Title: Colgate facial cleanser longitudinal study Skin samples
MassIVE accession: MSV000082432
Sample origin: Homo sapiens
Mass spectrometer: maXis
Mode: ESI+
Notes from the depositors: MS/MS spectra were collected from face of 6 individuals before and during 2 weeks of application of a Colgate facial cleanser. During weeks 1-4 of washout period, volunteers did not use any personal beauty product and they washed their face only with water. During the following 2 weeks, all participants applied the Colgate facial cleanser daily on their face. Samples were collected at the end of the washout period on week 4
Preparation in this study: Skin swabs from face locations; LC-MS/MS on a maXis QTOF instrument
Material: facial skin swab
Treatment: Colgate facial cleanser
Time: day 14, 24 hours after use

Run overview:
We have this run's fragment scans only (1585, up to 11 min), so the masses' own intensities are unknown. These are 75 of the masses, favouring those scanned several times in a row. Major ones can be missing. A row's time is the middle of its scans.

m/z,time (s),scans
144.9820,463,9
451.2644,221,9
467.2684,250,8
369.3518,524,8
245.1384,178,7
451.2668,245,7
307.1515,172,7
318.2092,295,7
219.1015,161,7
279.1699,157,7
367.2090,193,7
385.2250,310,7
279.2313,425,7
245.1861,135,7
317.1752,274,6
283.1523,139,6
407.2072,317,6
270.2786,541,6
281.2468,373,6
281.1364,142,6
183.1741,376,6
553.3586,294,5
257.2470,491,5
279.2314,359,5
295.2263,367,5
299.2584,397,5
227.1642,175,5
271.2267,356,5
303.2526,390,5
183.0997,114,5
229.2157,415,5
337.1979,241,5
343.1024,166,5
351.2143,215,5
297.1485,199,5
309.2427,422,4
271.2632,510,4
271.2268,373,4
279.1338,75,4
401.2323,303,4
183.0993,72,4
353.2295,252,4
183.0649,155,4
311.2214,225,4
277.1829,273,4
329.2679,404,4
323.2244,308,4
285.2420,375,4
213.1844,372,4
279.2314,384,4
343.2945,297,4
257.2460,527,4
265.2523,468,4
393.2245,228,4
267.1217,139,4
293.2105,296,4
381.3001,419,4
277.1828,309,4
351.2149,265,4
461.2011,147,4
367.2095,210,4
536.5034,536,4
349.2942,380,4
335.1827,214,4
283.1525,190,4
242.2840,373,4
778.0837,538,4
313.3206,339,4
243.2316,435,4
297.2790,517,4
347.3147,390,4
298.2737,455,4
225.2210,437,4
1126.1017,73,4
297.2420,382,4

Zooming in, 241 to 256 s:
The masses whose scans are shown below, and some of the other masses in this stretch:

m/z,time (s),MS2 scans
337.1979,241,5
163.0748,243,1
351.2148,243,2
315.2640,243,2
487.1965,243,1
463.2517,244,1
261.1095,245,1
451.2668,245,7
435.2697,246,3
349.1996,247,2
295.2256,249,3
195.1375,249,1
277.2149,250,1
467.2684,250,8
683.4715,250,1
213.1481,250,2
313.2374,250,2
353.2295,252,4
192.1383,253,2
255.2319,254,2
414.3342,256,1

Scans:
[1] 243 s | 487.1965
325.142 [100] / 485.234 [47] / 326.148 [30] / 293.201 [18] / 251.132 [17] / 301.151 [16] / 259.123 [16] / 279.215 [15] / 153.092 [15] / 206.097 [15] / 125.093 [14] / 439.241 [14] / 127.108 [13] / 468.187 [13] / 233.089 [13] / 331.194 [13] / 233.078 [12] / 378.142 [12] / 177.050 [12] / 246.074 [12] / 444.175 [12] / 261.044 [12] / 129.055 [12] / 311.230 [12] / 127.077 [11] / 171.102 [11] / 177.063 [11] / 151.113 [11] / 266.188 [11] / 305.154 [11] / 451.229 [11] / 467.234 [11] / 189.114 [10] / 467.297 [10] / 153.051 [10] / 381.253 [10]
Neutral losses: C6H10O5 to 325.142. By mass alone: 151.113 C10H15O+. No confident formula. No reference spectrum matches.

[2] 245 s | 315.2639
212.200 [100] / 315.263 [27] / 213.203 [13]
[M+H]+ of C17H34N2O3; best candidate, uncertain: 2-[3-(decanoylamino)propyl-dimethylazaniumyl]acetate, CCCCCCCCCC(=O)NCCC[N+](C)(C)CC(=O)[O-].
Candidates for C17H34N2O3 [M+H]+, with the chance of each:
  2-[3-(decanoylamino)propyl-dimethylazaniumyl]acetate, CCCCCCCCCC(=O)NCCC[N+](C)(C)CC(=O)[O-] 0.54
  something else 0.46

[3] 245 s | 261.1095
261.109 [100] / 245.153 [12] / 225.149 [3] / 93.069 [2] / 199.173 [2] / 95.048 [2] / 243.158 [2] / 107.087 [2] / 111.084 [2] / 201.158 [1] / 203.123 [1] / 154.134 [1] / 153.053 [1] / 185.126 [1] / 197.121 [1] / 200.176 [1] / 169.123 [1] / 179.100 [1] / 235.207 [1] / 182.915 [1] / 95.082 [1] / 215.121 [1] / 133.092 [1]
Tentative composition C13H18NaO4+. This scan alone may not settle the call.

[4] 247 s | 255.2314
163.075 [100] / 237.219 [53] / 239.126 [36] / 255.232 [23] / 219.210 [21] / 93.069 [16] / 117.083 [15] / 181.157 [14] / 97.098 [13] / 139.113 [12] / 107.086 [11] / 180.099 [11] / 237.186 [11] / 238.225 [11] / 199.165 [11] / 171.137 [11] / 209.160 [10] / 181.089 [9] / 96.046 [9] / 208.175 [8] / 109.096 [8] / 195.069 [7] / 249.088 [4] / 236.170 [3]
Neutral losses: 2 H2O to 219.210. Fragments: 219.210 C16H27+, 93.069 C7H9+. Composition C16H31O2+; not identified further. Much of the strong signal is not assigned to this ion.

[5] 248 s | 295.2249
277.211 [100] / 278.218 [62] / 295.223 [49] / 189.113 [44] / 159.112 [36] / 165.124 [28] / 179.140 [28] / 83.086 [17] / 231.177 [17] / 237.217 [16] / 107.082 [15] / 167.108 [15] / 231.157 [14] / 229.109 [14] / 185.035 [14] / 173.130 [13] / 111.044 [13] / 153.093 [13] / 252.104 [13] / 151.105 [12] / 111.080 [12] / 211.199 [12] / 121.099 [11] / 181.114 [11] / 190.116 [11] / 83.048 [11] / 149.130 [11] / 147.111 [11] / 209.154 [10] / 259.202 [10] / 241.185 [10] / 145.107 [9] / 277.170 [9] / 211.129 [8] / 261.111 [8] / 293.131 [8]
Tentative composition C18H31O3+. Much of the strong signal is not assigned to this ion.

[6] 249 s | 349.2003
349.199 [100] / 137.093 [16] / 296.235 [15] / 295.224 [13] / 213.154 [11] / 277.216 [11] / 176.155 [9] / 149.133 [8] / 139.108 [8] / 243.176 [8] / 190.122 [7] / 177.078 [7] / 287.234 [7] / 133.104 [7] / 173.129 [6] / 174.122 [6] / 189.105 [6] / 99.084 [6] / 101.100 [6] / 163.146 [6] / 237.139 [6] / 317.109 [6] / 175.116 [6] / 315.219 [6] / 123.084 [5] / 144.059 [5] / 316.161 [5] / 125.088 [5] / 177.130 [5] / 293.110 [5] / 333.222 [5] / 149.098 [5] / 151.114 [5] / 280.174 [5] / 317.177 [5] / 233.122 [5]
Fragments: 317.177 C19H25O4+, 277.216 C18H29O2+, 149.133 C11H17+. Tentative composition C20H29O5+.

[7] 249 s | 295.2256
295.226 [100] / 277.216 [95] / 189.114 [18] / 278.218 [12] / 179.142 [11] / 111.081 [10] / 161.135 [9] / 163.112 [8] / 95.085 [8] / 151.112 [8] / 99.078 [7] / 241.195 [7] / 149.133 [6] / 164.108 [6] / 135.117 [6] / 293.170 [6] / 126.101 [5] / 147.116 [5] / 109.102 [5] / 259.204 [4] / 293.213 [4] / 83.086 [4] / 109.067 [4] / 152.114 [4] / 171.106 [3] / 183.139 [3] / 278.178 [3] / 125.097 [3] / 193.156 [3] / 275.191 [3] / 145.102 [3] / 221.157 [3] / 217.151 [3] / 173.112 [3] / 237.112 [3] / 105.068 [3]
Assigned product ions: 277.216 C18H29O2+, 179.142 C12H19O+, 163.112 C11H15O+, 151.112 C10H15O+, 111.081 C7H11O+, 95.085 C7H11+. Composition C18H31O3+; not identified further. Class: Fatty Acyls.

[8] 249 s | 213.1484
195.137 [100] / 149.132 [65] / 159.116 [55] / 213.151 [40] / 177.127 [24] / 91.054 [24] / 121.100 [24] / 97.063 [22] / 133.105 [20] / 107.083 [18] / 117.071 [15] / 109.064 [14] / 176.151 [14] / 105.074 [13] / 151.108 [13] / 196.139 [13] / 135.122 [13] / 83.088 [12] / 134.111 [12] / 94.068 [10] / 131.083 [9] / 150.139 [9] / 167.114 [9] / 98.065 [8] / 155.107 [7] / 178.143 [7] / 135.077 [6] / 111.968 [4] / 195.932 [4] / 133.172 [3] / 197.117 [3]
Neutral losses: H2O to 195.137, 2 H2O to 177.127, 3 H2O to 159.116, CH2O2 + H2O to 149.132. Fragment formulas: 195.137 C12H19O2+, 159.116 C12H15+, 149.132 C11H17+. Likely formula C12H20O3 ([M+H]+, ion C12H21O3+).
Candidates, with the chance of each:
  Dodecanedioic acid, O=C(O)CCCCCCCCCCC(=O)O as [M+H-H2O]+ 0.17
  oxacyclotridecane-2,9-dione, O=C1CCCCCCC(=O)OCCCC1 as [M+H]+ 0.05
  something else 0.78

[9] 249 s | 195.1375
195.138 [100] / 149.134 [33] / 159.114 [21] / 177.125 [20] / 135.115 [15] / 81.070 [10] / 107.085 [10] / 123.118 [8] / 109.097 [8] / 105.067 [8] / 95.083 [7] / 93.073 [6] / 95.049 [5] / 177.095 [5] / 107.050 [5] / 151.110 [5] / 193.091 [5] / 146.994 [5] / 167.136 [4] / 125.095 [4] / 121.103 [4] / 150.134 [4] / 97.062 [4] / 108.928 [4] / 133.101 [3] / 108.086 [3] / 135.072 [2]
Composition C12H19O2+; not identified further. This scan alone may not settle the call.

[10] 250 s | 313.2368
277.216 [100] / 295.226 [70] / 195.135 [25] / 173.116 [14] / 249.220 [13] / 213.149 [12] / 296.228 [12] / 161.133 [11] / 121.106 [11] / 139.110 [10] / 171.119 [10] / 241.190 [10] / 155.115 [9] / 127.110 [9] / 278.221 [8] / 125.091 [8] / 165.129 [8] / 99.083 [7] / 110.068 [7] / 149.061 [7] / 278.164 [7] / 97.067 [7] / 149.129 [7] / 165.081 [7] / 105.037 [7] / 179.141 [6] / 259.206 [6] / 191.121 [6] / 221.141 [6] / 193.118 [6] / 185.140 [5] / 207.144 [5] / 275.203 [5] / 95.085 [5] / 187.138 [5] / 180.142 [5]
Neutral losses: H2O to 295.226, 2 H2O to 277.216, CH2O2 + H2O to 249.220. Likely formula C18H32O4 ([M+H]+, ion C18H33O4+). This scan alone may not settle the call.

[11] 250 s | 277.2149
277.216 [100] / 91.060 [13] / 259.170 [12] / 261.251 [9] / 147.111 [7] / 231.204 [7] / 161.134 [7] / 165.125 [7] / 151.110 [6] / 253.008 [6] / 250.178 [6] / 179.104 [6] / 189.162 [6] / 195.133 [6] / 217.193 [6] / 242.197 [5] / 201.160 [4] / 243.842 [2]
Neutral losses: C2H4O2 to 217.193. Tentative composition C18H29O2+. This scan alone may not settle the call.

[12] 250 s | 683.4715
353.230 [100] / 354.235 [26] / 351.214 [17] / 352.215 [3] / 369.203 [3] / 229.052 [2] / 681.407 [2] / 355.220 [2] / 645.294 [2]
Tentative composition C36H68NaO10+.

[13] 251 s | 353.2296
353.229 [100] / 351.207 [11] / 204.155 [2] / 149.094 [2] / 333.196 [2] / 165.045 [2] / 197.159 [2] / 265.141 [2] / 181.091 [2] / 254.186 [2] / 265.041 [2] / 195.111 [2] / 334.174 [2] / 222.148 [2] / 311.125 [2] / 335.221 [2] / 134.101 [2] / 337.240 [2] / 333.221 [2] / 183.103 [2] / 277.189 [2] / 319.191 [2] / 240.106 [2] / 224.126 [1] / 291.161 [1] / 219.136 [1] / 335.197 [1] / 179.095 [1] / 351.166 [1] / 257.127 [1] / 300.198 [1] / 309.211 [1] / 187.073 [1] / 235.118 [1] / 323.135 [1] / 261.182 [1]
Tentative composition C20H33O5+. This scan alone may not settle the call.

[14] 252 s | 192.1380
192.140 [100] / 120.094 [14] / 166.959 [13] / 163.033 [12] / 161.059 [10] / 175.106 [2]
Composition C12H18NO+; not identified further.

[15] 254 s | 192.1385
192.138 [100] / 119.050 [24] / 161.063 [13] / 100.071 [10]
Composition C12H18NO+; not identified further. Class: Benzene and substituted derivatives.

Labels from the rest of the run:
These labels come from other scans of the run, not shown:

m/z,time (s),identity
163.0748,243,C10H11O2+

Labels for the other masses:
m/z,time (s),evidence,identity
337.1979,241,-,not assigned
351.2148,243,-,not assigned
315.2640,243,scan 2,"tentatively 2-[3-(decanoylamino)propyl-dimethylazaniumyl]acetate, C17H34N2O3 [M+H]+, usually a lab contaminant"
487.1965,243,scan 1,not assigned
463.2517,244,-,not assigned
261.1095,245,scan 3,tentatively C13H18NaO4+
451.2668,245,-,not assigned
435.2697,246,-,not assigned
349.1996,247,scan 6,tentatively C20H29O5+
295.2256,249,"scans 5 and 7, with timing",probably [M+H-H2O]+ of the molecule that gives 313.2374 (C18H32O4)
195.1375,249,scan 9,probably C12H19O2+
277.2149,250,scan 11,tentatively C18H29O2+
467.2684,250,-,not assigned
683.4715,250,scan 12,tentatively C36H68NaO10+
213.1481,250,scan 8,probably C12H20O3 [M+H]+
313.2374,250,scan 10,probably C18H32O4 [M+H]+
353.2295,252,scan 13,tentatively C20H33O5+
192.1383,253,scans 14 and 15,probably C12H18NO+
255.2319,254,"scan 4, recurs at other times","probably C16H31O2+ (the spectrum may be mixed) (perhaps background, or a peak's tail)"
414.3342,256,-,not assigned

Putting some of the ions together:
- At 250 s, 2 masses probably come from one molecule, C18H32O4: 313.2374 [M+H]+ and 295.2256 [M+H-H2O]+.